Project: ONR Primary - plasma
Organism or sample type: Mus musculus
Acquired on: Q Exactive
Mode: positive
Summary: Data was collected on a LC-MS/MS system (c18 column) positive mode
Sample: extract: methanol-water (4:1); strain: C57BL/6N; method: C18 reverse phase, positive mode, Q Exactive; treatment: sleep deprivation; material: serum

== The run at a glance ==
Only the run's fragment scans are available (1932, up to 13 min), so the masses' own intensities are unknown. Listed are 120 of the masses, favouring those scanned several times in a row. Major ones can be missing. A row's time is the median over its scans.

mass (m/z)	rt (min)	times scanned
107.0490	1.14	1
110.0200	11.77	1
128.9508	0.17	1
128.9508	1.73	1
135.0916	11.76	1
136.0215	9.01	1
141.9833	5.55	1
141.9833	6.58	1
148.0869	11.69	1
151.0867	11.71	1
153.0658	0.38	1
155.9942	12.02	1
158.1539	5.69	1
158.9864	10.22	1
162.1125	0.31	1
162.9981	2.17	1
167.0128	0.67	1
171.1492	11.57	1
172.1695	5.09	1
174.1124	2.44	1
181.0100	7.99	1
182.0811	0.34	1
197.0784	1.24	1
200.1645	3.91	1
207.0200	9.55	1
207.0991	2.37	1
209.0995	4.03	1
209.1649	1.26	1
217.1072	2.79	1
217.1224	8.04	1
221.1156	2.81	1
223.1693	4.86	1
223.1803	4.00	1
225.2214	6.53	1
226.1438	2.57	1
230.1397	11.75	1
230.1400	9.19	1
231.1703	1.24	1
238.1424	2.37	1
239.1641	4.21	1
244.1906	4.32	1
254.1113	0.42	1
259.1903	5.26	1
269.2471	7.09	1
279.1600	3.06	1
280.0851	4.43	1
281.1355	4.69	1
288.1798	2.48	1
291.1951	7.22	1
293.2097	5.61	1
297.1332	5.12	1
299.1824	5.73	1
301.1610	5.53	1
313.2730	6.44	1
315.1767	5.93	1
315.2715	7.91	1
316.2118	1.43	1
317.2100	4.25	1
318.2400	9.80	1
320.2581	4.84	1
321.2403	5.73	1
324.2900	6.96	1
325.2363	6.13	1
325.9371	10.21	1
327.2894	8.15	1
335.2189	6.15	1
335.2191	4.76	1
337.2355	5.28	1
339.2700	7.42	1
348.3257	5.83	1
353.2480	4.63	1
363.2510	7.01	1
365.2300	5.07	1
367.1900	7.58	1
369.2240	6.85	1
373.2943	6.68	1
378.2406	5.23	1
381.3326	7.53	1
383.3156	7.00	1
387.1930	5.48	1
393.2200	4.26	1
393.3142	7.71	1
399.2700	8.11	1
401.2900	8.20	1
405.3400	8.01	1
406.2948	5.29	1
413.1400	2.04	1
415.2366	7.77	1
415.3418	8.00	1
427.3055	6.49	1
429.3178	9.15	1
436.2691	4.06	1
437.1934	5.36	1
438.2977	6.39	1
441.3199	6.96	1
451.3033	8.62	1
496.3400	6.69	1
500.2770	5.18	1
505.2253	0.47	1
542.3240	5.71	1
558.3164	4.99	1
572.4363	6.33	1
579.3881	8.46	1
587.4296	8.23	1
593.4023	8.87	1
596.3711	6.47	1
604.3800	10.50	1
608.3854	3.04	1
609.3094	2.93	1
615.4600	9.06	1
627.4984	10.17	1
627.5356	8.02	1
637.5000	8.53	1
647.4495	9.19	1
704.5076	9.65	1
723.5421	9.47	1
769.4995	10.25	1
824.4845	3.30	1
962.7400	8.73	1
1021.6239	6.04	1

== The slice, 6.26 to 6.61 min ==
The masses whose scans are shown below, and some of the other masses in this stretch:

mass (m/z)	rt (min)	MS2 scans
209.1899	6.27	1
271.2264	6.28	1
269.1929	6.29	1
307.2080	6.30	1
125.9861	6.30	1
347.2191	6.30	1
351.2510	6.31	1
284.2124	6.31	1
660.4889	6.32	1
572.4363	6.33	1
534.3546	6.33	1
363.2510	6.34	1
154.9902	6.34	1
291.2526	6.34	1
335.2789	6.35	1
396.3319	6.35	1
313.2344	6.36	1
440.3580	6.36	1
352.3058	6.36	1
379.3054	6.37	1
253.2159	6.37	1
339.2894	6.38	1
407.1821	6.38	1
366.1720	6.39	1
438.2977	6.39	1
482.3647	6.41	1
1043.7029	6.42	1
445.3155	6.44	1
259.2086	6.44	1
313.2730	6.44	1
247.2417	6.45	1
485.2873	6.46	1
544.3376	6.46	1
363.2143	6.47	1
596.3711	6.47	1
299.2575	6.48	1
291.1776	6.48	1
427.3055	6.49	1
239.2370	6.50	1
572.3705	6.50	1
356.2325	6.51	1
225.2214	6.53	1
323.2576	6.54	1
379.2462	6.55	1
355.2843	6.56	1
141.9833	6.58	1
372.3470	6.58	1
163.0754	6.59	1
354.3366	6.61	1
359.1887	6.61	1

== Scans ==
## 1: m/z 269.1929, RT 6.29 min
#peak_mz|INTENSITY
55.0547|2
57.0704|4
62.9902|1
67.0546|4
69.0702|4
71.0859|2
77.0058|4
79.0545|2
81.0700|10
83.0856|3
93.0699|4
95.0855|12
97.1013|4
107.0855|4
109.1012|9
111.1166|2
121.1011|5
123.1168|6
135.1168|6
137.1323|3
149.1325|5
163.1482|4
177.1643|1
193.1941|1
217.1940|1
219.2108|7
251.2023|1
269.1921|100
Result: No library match. Candidate ion formulas, none certain: C16H29OS+, score 0.48. Low-mass fragments fit 163.1482 C12H19+, 149.1325 C11H17+, 137.1323 C10H17+, 135.1168 C10H15+, 123.1168 C9H15+, 121.1011 C9H13+, 111.1166 C8H15+, 109.1012 C8H13+, 107.0855 C8H11+, 97.1013 C7H13+, 95.0855 C7H11+, 93.0699 C7H9+, 83.0856 C6H11+, 81.0700 C6H9+, 79.0545 C6H7+, 71.0859 C5H11+, 69.0702 C5H9+, 67.0546 C5H7+, 57.0704 C4H9+, 55.0547 C4H7+.

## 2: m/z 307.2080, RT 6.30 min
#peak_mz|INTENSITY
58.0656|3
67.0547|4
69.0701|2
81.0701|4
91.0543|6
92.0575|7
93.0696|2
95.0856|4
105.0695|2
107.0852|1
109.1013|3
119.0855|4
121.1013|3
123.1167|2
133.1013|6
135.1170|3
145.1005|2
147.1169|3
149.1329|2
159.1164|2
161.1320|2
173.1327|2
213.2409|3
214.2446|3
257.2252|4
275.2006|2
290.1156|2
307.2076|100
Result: Tentative composition C19H31OS+. This scan alone may not settle the call. (p = 0.67).
Fragment ions:
  307.2076 C19H31OS+ precursor
  173.1327 C13H17+ loss of C6H14OS
  161.1320 C12H17+ loss of C7H14OS
  159.1164 C12H15+ loss of C7H16OS
  149.1329 C11H17+ loss of C8H14OS
  147.1169 C11H15+ loss of C8H16OS
  145.1005 C11H13+ loss of C8H18OS
  135.1170 C10H15+ loss of C9H16OS
  133.1013 C10H13+ loss of C9H18OS
  123.1167 C9H15+ loss of C10H16OS
  121.1013 C9H13+ loss of C10H18OS
  119.0855 C9H11+ loss of C10H20OS
  109.1013 C8H13+ loss of C11H18OS
  107.0852 C8H11+
  105.0695 C8H9+
  95.0856 C7H11+
  93.0696 C7H9+
  91.0543 C7H7+
  81.0701 C6H9+
  69.0701 C5H9+
  67.0547 C5H7+

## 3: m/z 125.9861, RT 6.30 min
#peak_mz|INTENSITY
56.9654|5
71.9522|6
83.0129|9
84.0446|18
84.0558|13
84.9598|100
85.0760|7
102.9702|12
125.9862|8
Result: Reads as inorganic or metal-containing ion. This scan alone may not settle the call. (p = 0.78)

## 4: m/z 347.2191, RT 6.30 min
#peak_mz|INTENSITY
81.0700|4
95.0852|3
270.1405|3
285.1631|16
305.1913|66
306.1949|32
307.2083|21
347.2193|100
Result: Tentative composition C19H32NaO4+. This ion alone may not settle the call. Some main peaks are unassigned, so the spectrum may be mixed.

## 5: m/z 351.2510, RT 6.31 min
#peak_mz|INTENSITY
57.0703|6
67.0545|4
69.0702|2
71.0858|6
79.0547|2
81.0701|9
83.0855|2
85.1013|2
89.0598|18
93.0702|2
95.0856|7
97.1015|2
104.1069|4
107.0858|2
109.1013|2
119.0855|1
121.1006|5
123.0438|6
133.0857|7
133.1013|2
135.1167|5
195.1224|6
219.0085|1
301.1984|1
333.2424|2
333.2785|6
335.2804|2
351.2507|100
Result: Tentative composition C19H36NaO4+. (p = 0.53).
Fragment ions:
  351.2507 C19H36NaO4+ precursor
  135.1167 C10H15+
  133.1013 C10H13+
  123.0438 C7H7O2+
  121.1006 C9H13+
  119.0855 C9H11+
  109.1013 C8H13+
  107.0858 C8H11+
  97.1015 C7H13+
  95.0856 C7H11+
  93.0702 C7H9+
  85.1013 C6H13+
  83.0855 C6H11+
  81.0701 C6H9+
  79.0547 C6H7+
  71.0858 C5H11+
  69.0702 C5H9+
  67.0545 C5H7+
  57.0703 C4H9+

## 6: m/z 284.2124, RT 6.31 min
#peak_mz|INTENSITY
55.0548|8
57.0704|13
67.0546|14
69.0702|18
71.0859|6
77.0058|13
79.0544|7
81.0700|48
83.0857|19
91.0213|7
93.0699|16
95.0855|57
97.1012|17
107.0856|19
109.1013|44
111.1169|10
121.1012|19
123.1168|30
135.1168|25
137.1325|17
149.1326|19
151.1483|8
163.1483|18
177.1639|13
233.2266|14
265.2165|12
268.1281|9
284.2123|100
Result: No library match. Candidate ion formulas, none certain: C18H26N3+, score 0.24. Low-mass fragments fit 163.1483 C12H19+, 151.1483 C11H19+, 149.1326 C11H17+, 137.1325 C10H17+, 135.1168 C10H15+, 123.1168 C9H15+, 121.1012 C9H13+, 111.1169 C8H15+, 109.1013 C8H13+, 107.0856 C8H11+, 97.1012 C7H13+, 95.0855 C7H11+, 93.0699 C7H9+, 83.0857 C6H11+, 81.0700 C6H9+, 79.0544 C6H7+, 71.0859 C5H11+, 69.0702 C5H9+, 67.0546 C5H7+, 57.0704 C4H9+, 55.0548 C4H7+.

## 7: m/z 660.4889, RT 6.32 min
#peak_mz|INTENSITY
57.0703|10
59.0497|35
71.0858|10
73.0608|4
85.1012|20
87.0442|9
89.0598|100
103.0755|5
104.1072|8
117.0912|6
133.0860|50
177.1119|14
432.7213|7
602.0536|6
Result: C32H70NO12+; most likely C32H66O12 as [M+NH4]+. No structure assigned. (p = 0.96). Class: Organooxygen compounds.
Structure candidates for C32H66O12 [M+NH4]+, most likely first:
  CCCCCCCCCCOCCOCCOCCOCCOCCOCCOCCOCCOCCOCCOCCO, p=0.59
  something else, p=0.41
Fragment ions:
  177.1119 C8H17O4+
  133.0860 C6H13O3+
  117.0912 C6H13O2+
  103.0755 C5H11O2+
  89.0598 C4H9O2+
  87.0442 C4H7O2+
  85.1012 C6H13+
  71.0858 C5H11+
  59.0497 C3H7O+
  57.0703 C4H9+

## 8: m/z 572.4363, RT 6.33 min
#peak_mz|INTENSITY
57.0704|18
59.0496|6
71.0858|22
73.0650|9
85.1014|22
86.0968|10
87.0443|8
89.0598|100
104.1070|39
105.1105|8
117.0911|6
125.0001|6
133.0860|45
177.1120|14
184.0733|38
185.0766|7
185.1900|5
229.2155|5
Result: The ion is best explained as C28H62NO10+.
Fragment ions:
  229.2155 C14H29O2+
  185.1900 C12H25O+
  177.1120 C8H17O4+
  133.0860 C6H13O3+
  117.0911 C6H13O2+
  104.1070 C5H14NO+
  89.0598 C4H9O2+
  87.0443 C4H7O2+
  86.0968 C5H12N+
  85.1014 C6H13+
  73.0650 C4H9O+
  71.0858 C5H11+
  59.0496 C3H7O+
  57.0704 C4H9+

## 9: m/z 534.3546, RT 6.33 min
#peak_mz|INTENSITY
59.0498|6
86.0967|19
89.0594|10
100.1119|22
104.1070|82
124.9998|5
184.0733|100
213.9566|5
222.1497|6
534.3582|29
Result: Fragments are those of a lysophosphatidylcholine. Mass fits LPC 19:2, C27H52NO7P, as [M+H]+.
Fragment ions:
  534.3582 C27H53NO7P+ precursor
  222.1497 C13H20NO2+
  184.0733 C5H15NO4P+
  124.9998 C2H6O4P+
  104.1070 C5H14NO+
  100.1119 C6H14N+
  86.0967 C5H12N+
  59.0498 C3H7O+

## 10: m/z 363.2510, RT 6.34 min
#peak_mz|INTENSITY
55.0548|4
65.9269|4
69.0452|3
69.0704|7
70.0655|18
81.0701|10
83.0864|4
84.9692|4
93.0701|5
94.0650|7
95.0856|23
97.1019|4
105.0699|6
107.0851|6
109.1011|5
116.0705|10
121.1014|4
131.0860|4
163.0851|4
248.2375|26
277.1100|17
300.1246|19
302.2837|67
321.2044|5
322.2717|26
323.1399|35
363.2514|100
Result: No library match. No confident formula. Low-mass fragments fit 131.0860 C10H11+, 121.1014 C9H13+, 116.0705 C5H10NO2+, 109.1011 C8H13+, 107.0851 C8H11+, 105.0699 C8H9+, 95.0856 C7H11+, 94.0650 C6H8N+, 93.0701 C7H9+, 81.0701 C6H9+, 70.0655 C4H8N+, 69.0704 C5H9+, 55.0548 C4H7+. Possible markers: 70.0655 (proline immonium).

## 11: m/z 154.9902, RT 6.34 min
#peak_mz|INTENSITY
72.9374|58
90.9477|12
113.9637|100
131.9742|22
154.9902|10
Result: Reads as inorganic or metal-containing ion. (p = 0.80)

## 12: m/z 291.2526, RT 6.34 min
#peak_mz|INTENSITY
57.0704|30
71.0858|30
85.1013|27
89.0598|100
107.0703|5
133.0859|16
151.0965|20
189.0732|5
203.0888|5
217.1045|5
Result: Tentatively 2-[2-(2-decoxyethoxy)ethoxy]ethanol, CCCCCCCCCCOCCOCCOCCO or a related isomer (C16H34O4, [M+H]+). (p = 0.53).
Fragment ions:
  151.0965 C6H15O4+ loss of C10H20
  107.0703 C4H11O3+ loss of C12H24O
  85.1013 C6H13+
  71.0858 C5H11+
  57.0704 C4H9+

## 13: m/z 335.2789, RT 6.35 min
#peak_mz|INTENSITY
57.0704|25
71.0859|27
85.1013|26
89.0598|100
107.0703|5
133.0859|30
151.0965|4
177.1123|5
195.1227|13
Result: Tentatively 2-[2-[2-(2-decoxyethoxy)ethoxy]ethoxy]ethanol, CCCCCCCCCCOCCOCCOCCOCCO or a related isomer (C18H38O5, [M+H]+). (p = 0.70).
Fragment ions:
  195.1227 C8H19O5+ loss of C10H20
  151.0965 C6H15O4+ loss of C12H24O
  107.0703 C4H11O3+
  85.1013 C6H13+
  71.0859 C5H11+
  57.0704 C4H9+

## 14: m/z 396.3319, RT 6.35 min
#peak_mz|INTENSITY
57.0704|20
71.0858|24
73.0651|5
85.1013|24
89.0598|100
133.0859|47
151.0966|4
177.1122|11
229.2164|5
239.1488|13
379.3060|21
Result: Tentatively 2-[2-[2-[2-(2-decoxyethoxy)ethoxy]ethoxy]ethoxy]ethanol, CCCCCCCCCCOCCOCCOCCOCCOCCO or a related isomer (C20H42O6, [M+NH4]+). (p = 0.53).
Fragment ions:
  379.3060 C20H43O6+ loss of NH3
  239.1488 C10H23O6+ loss of C10H23N
  177.1122 C8H17O4+
  151.0966 C6H15O4+
  133.0859 C6H13O3+
  89.0598 C4H9O2+
  85.1013 C6H13+
  73.0651 C4H9O+
  71.0858 C5H11+
  57.0704 C4H9+

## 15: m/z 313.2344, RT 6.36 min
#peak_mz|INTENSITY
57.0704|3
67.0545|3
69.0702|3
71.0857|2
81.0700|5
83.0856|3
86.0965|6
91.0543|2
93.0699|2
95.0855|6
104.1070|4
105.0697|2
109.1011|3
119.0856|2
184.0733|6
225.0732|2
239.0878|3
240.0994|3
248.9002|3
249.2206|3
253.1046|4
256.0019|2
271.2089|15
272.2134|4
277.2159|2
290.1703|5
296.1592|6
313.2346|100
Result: Comes out with scan 12, and the two masses fit one molecule, C16H34O4, as [M+H]+ there and [M+Na]+ here. Without that clue: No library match. No confident formula. Low-mass fragments fit 109.1011 C8H13+, 105.0697 C8H9+, 104.1070 C5H14NO+, 95.0855 C7H11+, 93.0699 C7H9+, 91.0543 C7H7+, 86.0965 C5H12N+, 83.0856 C6H11+, 81.0700 C6H9+, 71.0857 C5H11+, 69.0702 C5H9+, 67.0545 C5H7+, 57.0704 C4H9+. Possible markers: 104.1070 (choline), 91.0543 (benzyl or tropylium).

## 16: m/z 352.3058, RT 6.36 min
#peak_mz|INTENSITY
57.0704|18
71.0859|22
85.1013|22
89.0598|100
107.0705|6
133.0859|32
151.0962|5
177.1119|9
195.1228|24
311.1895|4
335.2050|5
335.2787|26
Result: Appears at about the same time as scan 13, and together they fit one molecule, C18H38O5, as [M+H]+ there and [M+NH4]+ here. So this ion is probably C18H42NO5+.
Structure candidates for C18H38O5 [M+NH4]+, most likely first:
  2-[2-[2-(2-decoxyethoxy)ethoxy]ethoxy]ethanol, CCCCCCCCCCOCCOCCOCCOCCO, p=0.37
  2-[2-[2-[2-(8-methylnonoxy)ethoxy]ethoxy]ethoxy]ethanol, CC(C)CCCCCCCOCCOCCOCCOCCO, p=0.05
  something else, p=0.58
Fragment ions:
  335.2787 C18H39O5+ loss of NH3
  195.1228 C8H19O5+ loss of C10H23N
  151.0962 C6H15O4+
  107.0705 C4H11O3+
  85.1013 C6H13+
  71.0859 C5H11+
  57.0704 C4H9+

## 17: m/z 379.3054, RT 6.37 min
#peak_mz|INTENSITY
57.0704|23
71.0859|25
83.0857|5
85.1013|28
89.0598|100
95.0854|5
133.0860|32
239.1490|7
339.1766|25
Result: Elutes with scan 14, and the two masses fit one molecule, C20H42O6, as [M+NH4]+ there and [M+H]+ here. So this ion is probably C20H43O6+.
Structure candidates for C20H42O6 [M+H]+, most likely first:
  2-[2-[2-[2-(2-decoxyethoxy)ethoxy]ethoxy]ethoxy]ethanol, CCCCCCCCCCOCCOCCOCCOCCOCCO, p=0.58
  CCCCCCC(C)CCOCCOCCOCCOCCOCCO, p=0.03
  something else, p=0.39
Fragment ions:
  239.1490 C10H23O6+ loss of C10H20
  133.0860 C6H13O3+
  95.0854 C7H11+
  89.0598 C4H9O2+
  85.1013 C6H13+
  83.0857 C6H11+
  71.0859 C5H11+
  57.0704 C4H9+

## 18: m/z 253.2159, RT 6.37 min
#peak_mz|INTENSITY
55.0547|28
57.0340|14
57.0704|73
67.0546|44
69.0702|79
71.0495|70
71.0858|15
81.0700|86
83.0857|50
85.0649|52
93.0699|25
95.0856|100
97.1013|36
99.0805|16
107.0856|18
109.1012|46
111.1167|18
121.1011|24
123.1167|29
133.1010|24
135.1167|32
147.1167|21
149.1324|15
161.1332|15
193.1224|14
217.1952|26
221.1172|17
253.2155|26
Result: Level 3: related to FA 18:1, with -C2H6 (-30.0470 Da). Formula C16H28O2, [M+H]+. The formula is firmer than the structure.
Fragment ions:
  253.2155 C16H29O2+ precursor
  217.1952 C16H25+ loss of 2 H2O
  149.1324 C11H17+ loss of C5H12O2
  135.1167 C10H15+ loss of C6H14O2
  133.1010 C10H13+
  123.1167 C9H15+ loss of C7H14O2
  121.1011 C9H13+ loss of C7H16O2
  111.1167 C8H15+ loss of C8H14O2
  109.1012 C8H13+ loss of C8H16O2
  107.0856 C8H11+ loss of C8H18O2
  99.0805 C6H11O+ loss of C10H18O
  97.1013 C7H13+ loss of C9H16O2
  95.0856 C7H11+ loss of C9H18O2
  93.0699 C7H9+ loss of C9H20O2
  85.0649 C5H9O+ loss of C11H20O
  83.0857 C6H11+ loss of C10H18O2
  81.0700 C6H9+ loss of C10H20O2
  71.0858 C5H11+ loss of C11H18O2
  71.0495 C4H7O+ loss of C12H22O
  69.0702 C5H9+ loss of C11H20O2
  67.0546 C5H7+ loss of C11H22O2
  57.0704 C4H9+ loss of C12H20O2
  57.0340 C3H5O+ loss of C13H24O
  55.0547 C4H7+ loss of C12H22O2

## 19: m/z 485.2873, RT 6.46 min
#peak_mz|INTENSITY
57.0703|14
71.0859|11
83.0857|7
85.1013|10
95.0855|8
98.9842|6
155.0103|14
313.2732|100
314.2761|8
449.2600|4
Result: Level 3: C22H45O9P | [M+H]+ | LPG 16:0 or isomer.
Fragment ions:
  313.2732 C19H37O3+ loss of C3H9O6P
  155.0103 C3H8O5P+

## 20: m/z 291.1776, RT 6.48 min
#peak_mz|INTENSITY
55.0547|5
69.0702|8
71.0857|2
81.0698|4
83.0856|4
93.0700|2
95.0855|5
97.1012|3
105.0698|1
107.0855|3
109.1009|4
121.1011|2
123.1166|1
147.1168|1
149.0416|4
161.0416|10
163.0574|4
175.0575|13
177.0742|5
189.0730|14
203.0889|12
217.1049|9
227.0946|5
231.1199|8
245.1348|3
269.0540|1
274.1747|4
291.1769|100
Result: Tentative composition C18H27OS+. (p = 0.90).
Fragment ions:
  291.1769 C18H27OS+ precursor
  274.1747 C18H26S+•
  231.1199 C15H19S+ loss of C3H8O
  217.1049 C14H17S+ loss of C4H10O
  203.0889 C13H15S+ loss of C5H12O
  189.0730 C12H13S+ loss of C6H14O
  177.0742 C11H13S+ loss of C7H14O
  175.0575 C11H11S+ loss of C7H16O
  163.0574 C10H11S+ loss of C8H16O
  161.0416 C10H9S+ loss of C8H18O
  149.0416 C9H9S+ loss of C9H18O
  147.1168 C11H15+ loss of C7H12OS
  123.1166 C9H15+ loss of C9H12OS
  121.1011 C9H13+ loss of C9H14OS
  109.1009 C8H13+ loss of C10H14OS
  107.0855 C8H11+ loss of C10H16OS
  105.0698 C8H9+ loss of C10H18OS
  97.1012 C7H13+ loss of C11H14OS
  95.0855 C7H11+ loss of C11H16OS
  93.0700 C7H9+ loss of C11H18OS
  83.0856 C6H11+
  81.0698 C6H9+
  71.0857 C5H11+
  69.0702 C5H9+
  55.0547 C4H7+

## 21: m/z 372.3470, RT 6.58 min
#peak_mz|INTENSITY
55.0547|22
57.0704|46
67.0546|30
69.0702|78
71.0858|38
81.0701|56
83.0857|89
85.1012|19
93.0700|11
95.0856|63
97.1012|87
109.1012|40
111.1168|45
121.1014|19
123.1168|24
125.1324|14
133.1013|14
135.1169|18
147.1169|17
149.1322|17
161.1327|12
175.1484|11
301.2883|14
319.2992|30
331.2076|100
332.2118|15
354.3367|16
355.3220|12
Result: The ion is C22H46NO3+. (p = 0.99).
Fragment ions:
  355.3220 C22H43O3+ loss of NH3
  354.3367 C22H44NO2+ loss of H2O
  319.2992 C22H39O+ loss of 2 H2O + NH3
  301.2883 C22H37+
  175.1484 C13H19+
  161.1327 C12H17+
  149.1322 C11H17+
  147.1169 C11H15+
  135.1169 C10H15+
  133.1013 C10H13+
  125.1324 C9H17+
  123.1168 C9H15+
  121.1014 C9H13+
  111.1168 C8H15+
  109.1012 C8H13+
  97.1012 C7H13+
  95.0856 C7H11+
  93.0700 C7H9+
  85.1012 C6H13+
  83.0857 C6H11+
  81.0701 C6H9+
  71.0858 C5H11+
  69.0702 C5H9+
  67.0546 C5H7+
  57.0704 C4H9+
  55.0547 C4H7+

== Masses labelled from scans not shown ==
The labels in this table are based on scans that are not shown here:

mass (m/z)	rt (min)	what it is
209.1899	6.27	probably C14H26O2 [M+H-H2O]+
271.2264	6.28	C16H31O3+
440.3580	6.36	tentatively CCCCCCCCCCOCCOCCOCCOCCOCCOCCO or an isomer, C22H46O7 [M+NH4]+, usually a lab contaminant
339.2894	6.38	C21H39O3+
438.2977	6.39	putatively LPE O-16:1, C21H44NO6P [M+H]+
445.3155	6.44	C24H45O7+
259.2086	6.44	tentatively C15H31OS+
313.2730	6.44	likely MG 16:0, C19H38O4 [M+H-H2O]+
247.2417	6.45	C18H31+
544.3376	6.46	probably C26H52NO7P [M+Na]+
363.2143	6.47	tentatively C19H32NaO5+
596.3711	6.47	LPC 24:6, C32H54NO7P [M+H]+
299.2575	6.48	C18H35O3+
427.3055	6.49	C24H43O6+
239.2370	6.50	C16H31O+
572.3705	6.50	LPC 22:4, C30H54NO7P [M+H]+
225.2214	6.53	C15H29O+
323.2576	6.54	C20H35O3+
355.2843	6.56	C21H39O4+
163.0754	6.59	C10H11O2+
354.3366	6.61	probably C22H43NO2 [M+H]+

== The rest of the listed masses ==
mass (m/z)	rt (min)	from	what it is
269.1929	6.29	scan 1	unknown
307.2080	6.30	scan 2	tentatively C19H31OS+
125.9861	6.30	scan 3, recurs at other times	probably an inorganic or metal-containing ion (perhaps background, or a peak's tail)
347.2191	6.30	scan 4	tentatively C19H32NaO4+ (the spectrum may be mixed)
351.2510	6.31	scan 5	tentatively C19H36NaO4+
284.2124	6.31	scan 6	unknown
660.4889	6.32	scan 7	probably C32H66O12 [M+NH4]+
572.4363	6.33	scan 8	C28H62NO10+
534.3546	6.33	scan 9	LPC 19:2, C27H52NO7P [M+H]+
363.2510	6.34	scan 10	unknown
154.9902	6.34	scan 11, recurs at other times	probably an inorganic or metal-containing ion (perhaps background, or a peak's tail)
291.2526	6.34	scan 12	tentatively 2-[2-(2-decoxyethoxy)ethoxy]ethanol or an isomer, C16H34O4 [M+H]+, usually a lab contaminant
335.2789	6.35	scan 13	tentatively 2-[2-[2-(2-decoxyethoxy)ethoxy]ethoxy]ethanol or an isomer, C18H38O5 [M+H]+, usually a lab contaminant
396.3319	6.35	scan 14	tentatively 2-[2-[2-[2-(2-decoxyethoxy)ethoxy]ethoxy]ethoxy]ethanol or an isomer, C20H42O6 [M+NH4]+, usually a lab contaminant
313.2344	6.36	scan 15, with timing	probably [M+Na]+ of the molecule that gives 291.2526 (tentatively 2-[2-(2-decoxyethoxy)ethoxy]ethanol or an isomer), usually a lab contaminant
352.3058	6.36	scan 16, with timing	probably [M+NH4]+ of the molecule that gives 335.2789 (C18H38O5), usually a lab contaminant
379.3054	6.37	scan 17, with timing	probably [M+H]+ of the molecule that gives 396.3319 (C20H42O6), usually a lab contaminant
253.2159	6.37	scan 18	probably C16H28O2 [M+H]+
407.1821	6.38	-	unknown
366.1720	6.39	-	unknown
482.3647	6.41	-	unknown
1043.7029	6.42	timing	probably [2M+H]+ of the molecule that gives 544.3376 (C26H52NO7P)
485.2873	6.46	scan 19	tentatively LPG 16:0 or an isomer, C22H45O9P [M+H]+
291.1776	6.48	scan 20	tentatively C18H27OS+
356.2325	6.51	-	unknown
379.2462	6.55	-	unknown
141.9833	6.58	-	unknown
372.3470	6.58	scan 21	C22H46NO3+
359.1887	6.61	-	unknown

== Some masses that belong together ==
- At 6.34 min, 2 masses probably come from one molecule, tentatively 2-[2-(2-decoxyethoxy)ethoxy]ethanol or an isomer (C16H34O4), usually a lab contaminant: 291.2526 [M+H]+ and 313.2344 [M+Na]+.
- At 6.35 min, 2 masses probably come from one molecule, tentatively 2-[2-[2-(2-decoxyethoxy)ethoxy]ethoxy]ethanol or an isomer (C18H38O5), usually a lab contaminant: 335.2789 [M+H]+ and 352.3058 [M+NH4]+.
- At 6.35 min, 2 masses probably come from one molecule, tentatively 2-[2-[2-[2-(2-decoxyethoxy)ethoxy]ethoxy]ethoxy]ethanol or an isomer (C20H42O6), usually a lab contaminant: 396.3319 [M+NH4]+ and 379.3054 [M+H]+.
- At 6.46 min, 2 masses probably come from one molecule, C26H52NO7P: 544.3376 [M+Na]+ and 1043.7029 [2M+H]+.